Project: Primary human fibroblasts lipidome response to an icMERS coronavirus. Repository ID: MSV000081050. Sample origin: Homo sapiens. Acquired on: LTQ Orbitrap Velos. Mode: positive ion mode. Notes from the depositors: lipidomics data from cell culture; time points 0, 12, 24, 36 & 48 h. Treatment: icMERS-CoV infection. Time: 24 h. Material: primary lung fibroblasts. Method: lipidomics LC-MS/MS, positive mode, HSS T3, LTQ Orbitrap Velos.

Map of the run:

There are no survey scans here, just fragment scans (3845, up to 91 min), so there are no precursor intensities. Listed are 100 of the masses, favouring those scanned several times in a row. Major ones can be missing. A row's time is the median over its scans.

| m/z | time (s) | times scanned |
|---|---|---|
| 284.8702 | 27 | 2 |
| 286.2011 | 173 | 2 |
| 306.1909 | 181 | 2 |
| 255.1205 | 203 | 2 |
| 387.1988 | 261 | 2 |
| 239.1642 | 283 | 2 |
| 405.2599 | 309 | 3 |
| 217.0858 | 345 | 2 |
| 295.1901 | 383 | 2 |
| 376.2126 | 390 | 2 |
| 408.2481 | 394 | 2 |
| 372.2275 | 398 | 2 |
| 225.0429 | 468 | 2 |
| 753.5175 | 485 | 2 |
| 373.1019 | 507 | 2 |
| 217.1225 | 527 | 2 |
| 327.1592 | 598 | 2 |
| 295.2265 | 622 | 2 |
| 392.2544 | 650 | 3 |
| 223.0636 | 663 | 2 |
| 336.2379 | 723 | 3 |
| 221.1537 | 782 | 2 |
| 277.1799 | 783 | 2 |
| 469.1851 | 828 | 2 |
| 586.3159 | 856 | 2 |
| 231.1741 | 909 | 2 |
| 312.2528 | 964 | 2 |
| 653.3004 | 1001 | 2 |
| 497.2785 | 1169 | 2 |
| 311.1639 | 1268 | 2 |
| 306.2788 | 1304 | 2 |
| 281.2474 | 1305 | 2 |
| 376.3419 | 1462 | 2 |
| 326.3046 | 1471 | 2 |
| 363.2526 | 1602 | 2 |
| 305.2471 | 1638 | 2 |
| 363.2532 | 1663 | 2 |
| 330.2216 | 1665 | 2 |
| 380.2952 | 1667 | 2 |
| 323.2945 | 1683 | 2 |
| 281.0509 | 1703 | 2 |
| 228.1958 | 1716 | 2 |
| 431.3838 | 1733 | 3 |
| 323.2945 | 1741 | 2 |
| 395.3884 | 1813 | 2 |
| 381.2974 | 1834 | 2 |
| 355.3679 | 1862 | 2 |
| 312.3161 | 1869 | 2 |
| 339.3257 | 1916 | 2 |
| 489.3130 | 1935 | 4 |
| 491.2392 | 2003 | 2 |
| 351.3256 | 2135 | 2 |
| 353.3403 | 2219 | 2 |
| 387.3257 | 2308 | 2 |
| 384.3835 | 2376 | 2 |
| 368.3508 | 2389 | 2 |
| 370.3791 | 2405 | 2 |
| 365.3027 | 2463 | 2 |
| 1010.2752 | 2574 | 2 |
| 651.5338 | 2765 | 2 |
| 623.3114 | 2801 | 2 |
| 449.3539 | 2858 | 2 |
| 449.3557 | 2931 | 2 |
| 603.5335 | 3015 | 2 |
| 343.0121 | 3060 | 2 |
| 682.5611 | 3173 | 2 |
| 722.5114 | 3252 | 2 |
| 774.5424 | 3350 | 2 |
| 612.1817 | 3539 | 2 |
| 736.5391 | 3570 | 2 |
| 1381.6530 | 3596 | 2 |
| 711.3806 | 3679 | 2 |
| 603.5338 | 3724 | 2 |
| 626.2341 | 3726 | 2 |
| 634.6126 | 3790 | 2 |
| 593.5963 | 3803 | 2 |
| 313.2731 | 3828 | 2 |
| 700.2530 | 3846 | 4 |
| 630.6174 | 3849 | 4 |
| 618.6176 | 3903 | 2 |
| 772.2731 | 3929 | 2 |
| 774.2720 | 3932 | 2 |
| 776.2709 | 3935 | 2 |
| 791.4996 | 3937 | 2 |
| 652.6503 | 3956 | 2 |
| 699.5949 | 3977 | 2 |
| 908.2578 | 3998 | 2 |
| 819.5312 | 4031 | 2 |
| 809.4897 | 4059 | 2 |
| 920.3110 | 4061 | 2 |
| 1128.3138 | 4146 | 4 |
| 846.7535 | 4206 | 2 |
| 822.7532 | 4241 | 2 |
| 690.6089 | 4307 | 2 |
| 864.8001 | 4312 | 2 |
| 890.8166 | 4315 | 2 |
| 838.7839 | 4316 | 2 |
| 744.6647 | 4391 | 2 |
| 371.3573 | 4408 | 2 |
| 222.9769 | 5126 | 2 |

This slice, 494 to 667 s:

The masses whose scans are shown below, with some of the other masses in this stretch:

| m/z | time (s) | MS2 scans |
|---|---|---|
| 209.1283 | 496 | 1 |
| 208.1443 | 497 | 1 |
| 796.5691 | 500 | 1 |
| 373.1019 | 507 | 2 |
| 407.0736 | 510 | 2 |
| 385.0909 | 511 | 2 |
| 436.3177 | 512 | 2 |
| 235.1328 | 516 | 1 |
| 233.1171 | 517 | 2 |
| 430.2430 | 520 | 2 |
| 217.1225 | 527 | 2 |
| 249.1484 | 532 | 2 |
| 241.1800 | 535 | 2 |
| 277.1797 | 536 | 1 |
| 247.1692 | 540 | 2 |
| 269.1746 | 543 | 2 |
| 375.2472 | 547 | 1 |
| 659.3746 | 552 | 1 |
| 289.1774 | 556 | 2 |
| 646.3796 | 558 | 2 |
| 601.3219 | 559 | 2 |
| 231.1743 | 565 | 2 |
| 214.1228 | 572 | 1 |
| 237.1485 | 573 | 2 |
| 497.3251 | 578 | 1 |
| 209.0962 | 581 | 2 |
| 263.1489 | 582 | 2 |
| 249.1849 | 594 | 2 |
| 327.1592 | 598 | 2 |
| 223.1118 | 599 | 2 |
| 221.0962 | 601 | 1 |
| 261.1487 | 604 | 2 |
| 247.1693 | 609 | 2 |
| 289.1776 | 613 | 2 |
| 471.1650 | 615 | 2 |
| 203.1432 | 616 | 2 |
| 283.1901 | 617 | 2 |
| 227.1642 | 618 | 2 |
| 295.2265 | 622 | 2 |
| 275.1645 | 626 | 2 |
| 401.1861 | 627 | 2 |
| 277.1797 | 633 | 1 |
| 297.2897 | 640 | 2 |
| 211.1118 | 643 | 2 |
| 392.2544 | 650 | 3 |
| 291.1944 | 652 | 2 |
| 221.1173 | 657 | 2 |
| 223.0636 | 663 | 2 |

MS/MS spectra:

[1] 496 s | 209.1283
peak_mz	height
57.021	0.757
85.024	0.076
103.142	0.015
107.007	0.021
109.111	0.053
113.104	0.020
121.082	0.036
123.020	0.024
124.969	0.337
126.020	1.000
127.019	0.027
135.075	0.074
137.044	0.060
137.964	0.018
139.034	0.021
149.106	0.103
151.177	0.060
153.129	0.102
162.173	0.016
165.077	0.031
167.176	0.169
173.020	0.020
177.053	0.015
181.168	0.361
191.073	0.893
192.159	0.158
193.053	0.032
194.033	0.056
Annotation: Tentative composition C11H17N2O2+. Some main peaks are unassigned, so the spectrum may be mixed.

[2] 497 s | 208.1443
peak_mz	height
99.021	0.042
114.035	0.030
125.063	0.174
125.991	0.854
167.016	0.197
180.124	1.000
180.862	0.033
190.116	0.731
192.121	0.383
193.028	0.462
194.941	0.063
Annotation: Tentative composition C11H18N3O+. This scan alone may not settle the call. Some main peaks are unassigned, so the spectrum may be mixed.

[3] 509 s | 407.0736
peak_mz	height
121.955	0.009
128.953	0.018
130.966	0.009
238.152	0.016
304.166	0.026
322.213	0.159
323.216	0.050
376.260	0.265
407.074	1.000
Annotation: Tentative composition C20H16NaO8+. This ion alone may not settle the call.

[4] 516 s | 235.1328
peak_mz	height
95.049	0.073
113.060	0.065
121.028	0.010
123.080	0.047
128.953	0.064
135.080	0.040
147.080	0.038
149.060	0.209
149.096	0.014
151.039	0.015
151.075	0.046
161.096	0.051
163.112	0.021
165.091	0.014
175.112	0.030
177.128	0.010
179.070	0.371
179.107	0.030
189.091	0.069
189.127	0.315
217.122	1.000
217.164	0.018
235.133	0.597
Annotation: Assigned ions: 217.122 C14H17O2+, 179.070 C10H11O3+. Likely formula C14H18O3 ([M+H]+, ion C14H19O3+). Estimated probability 0.98.
Candidates for C14H18O3 [M+H]+, with the chance of each: 6% CCOc1ccc(C2(C(=O)O)CC2(C)C)cc1; 4% 3-(4-ethoxyphenyl)-4-methylpent-2-enoic acid, CCOc1ccc(C(=CC(=O)O)C(C)C)cc1; 90% other

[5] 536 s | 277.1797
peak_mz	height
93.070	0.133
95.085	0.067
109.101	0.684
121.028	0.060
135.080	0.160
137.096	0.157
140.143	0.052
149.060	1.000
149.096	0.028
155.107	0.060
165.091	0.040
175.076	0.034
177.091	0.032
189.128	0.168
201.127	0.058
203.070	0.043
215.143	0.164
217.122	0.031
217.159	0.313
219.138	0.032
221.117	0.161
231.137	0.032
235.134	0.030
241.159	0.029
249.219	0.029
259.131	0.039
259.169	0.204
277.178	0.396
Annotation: Assigned ions: 149.060 C9H9O2+, 109.101 C8H13+. The ion is C17H25O3+. Estimated probability 1.00.

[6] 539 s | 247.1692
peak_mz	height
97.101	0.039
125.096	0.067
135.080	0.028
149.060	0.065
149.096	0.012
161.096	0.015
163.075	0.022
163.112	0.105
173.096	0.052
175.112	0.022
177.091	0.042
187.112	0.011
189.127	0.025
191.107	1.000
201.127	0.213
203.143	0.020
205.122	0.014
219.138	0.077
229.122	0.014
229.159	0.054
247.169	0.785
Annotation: Assigned product ions: 201.127 C14H17O+, 191.107 C12H15O2+, 163.112 C11H15O+. The ion is C16H23O2+. Estimated probability 1.00.

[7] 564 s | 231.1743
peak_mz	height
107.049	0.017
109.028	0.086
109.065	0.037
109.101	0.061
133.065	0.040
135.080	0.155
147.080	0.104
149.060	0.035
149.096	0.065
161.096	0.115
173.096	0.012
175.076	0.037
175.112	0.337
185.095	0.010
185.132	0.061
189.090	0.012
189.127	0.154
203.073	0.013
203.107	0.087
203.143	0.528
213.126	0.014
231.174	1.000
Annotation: Peaks explained: 203.143 C14H19O+, 189.127 C13H17O+, 175.112 C12H15O+, 161.096 C11H13O+, 147.080 C10H11O+, 135.080 C9H11O+. The ion is C16H23O+. Estimated probability 0.99.

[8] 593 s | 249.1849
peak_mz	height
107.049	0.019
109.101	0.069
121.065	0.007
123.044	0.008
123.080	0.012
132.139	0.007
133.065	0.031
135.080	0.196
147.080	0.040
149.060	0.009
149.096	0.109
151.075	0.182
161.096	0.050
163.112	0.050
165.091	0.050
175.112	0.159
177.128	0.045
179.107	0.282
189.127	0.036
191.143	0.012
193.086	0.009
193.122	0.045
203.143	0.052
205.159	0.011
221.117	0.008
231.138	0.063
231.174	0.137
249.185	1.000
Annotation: Likely formula C16H24O2 ([M+H]+, ion C16H25O2+). Estimated probability 0.97.

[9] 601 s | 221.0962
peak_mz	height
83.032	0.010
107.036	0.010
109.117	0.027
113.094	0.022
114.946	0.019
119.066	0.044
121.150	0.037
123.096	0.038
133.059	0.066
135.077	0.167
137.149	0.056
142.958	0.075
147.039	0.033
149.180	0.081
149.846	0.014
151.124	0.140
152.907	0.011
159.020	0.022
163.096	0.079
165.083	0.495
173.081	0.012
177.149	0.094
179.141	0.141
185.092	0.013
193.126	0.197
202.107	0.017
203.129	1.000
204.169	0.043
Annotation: Tentative composition C16H13O+. This scan alone may not settle the call. Some main peaks are unassigned, so the spectrum may be mixed.

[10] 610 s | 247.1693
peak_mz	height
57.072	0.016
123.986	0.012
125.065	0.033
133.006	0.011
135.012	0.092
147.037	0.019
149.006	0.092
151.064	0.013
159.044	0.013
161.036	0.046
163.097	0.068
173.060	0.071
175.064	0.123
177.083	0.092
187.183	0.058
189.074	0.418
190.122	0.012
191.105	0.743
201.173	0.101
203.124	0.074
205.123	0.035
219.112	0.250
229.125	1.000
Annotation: The ion is C16H23O2+. This scan alone may not settle the call. Some main peaks are unassigned, so the spectrum may be mixed.

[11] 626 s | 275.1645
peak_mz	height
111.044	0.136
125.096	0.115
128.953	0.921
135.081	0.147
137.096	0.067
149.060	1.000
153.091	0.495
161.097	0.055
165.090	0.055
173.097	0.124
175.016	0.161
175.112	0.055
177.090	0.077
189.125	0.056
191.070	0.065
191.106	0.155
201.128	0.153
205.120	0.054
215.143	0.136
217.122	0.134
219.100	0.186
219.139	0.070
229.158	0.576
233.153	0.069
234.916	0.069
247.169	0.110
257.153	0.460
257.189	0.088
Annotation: Precursor loses H2O to 257.153, CO to 247.169, CH2O2 to 229.158, C2H4O2 to 215.143. Fragments with one fitting formula: 137.096 C9H13O+, 125.096 C8H13O+.

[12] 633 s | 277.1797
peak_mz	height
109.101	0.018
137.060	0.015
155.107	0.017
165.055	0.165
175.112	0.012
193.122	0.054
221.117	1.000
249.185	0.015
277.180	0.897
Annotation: The ion is C17H25O3+. Estimated probability 1.00.

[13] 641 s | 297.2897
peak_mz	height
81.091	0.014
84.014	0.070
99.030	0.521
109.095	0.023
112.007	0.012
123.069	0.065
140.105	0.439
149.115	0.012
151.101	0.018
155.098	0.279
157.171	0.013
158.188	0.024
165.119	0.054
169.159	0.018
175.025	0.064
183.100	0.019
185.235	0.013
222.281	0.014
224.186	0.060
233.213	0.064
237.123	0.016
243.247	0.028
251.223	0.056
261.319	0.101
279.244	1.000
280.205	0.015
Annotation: The ion is C18H37N2O+. This scan alone may not settle the call. Some main peaks are unassigned, so the spectrum may be mixed.

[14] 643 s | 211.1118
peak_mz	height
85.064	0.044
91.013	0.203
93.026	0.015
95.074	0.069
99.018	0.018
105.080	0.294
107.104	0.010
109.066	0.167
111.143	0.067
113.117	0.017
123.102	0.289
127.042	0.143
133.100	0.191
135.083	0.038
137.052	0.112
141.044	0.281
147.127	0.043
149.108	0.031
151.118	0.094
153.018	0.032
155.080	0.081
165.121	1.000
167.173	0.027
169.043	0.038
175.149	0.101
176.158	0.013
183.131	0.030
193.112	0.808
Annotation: The ion is C15H15O+. This scan alone may not settle the call. Some main peaks are unassigned, so the spectrum may be mixed.

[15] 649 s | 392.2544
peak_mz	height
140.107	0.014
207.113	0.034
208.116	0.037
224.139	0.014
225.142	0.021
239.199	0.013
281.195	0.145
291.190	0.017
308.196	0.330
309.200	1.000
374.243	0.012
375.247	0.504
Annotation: The ion is C21H34N3O4+. This scan alone may not settle the call. Some main peaks are unassigned, so the spectrum may be mixed.

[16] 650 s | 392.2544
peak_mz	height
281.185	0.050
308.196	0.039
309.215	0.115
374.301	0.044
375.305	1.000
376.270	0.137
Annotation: The ion is C21H34N3O4+. This scan alone may not settle the call. Some main peaks are unassigned, so the spectrum may be mixed.

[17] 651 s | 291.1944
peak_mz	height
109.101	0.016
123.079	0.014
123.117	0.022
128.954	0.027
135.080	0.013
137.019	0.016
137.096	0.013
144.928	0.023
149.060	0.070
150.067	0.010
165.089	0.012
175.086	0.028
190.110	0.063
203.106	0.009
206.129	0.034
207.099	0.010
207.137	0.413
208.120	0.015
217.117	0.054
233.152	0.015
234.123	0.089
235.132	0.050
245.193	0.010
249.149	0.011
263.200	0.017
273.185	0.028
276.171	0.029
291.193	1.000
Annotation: Precursor loses C4H8 to 235.132. Fragments with one fitting formula: 123.117 C9H15+.

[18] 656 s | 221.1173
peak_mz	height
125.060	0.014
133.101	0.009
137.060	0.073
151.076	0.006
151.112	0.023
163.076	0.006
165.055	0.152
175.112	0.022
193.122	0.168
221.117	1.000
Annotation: The ion is C13H17O3+. Estimated probability 1.00.

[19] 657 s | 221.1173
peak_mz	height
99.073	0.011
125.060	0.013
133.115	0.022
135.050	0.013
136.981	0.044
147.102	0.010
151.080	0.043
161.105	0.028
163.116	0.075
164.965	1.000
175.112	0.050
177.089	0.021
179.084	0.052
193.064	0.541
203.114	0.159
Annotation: The ion is C13H17O3+. This scan alone may not settle the call. Some main peaks are unassigned, so the spectrum may be mixed.

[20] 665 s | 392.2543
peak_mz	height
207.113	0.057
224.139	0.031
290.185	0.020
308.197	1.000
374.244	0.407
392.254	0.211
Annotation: Fragment formulas: 374.244 C21H32N3O3+, 308.197 C16H26N3O3+, 207.113 C11H15N2O2+. Likely formula C21H33N3O4 ([M+H]+, ion C21H34N3O4+). Estimated probability 0.99. Likely class: Benzene and substituted derivatives.
Candidates for C21H33N3O4 [M+H]+, with the chance of each: 4% CC(C)(C)C(=O)Nc1cc(NC(=O)C(C)(C)C)c(O)c(NC(=O)C(C)(C)C)c1 (in silico); 4% CC(C)CC(=O)Nc1cc(NC(=O)CC(C)C)c(O)c(NC(=O)CC(C)C)c1 (in silico); 3% CCCCC(=O)Nc1cc(NC(=O)CCCC)c(O)c(NC(=O)CCCC)c1 (in silico); 89% other

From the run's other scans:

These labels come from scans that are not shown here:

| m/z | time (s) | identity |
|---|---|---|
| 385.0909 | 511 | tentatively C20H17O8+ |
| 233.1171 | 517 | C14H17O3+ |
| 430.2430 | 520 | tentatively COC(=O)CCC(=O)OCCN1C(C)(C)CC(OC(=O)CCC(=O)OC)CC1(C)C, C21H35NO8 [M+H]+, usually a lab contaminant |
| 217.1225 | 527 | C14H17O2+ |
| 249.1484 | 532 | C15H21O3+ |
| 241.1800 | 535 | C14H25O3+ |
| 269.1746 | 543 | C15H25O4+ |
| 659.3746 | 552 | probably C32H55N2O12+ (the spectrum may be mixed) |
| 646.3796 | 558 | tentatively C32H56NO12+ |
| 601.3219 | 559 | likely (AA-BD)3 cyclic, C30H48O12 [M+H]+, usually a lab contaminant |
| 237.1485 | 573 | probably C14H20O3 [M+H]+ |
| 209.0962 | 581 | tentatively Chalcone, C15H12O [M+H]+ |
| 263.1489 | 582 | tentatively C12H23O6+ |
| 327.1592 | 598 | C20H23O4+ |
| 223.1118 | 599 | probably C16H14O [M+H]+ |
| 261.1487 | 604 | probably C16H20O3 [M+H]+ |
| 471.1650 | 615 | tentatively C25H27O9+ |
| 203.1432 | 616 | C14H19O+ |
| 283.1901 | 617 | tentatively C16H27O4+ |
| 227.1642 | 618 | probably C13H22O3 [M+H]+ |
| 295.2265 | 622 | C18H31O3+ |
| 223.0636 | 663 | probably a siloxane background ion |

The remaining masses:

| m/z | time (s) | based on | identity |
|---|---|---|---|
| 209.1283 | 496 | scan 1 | tentatively C11H17N2O2+ (the spectrum may be mixed) |
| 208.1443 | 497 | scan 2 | tentatively C11H18N3O+ (the spectrum may be mixed) |
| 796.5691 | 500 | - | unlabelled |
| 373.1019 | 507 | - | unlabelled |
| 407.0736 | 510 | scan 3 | tentatively C20H16NaO8+ |
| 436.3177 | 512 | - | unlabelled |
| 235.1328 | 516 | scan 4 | probably C14H18O3 [M+H]+ |
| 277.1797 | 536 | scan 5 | C17H25O3+ |
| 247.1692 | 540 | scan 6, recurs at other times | C16H23O2+ (perhaps background, or a peak's tail) |
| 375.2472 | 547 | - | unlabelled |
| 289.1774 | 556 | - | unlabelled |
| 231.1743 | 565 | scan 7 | C16H23O+ |
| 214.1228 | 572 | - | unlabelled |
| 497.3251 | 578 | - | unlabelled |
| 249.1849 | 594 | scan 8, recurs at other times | probably C16H24O2 [M+H]+ (perhaps background, or a peak's tail) |
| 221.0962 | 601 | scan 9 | tentatively C16H13O+ (the spectrum may be mixed) |
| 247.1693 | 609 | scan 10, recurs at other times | probably C16H23O2+ (the spectrum may be mixed) (perhaps background, or a peak's tail) |
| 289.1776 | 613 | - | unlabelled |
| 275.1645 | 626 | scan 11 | unlabelled |
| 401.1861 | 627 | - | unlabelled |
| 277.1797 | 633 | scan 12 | C17H25O3+ |
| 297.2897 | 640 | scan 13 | probably C18H37N2O+ (the spectrum may be mixed) |
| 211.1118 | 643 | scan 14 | probably C15H15O+ (the spectrum may be mixed) |
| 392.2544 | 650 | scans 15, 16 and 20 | probably C21H33N3O4 [M+H]+ |
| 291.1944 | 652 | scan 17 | unlabelled |
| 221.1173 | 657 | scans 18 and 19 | C13H17O3+ |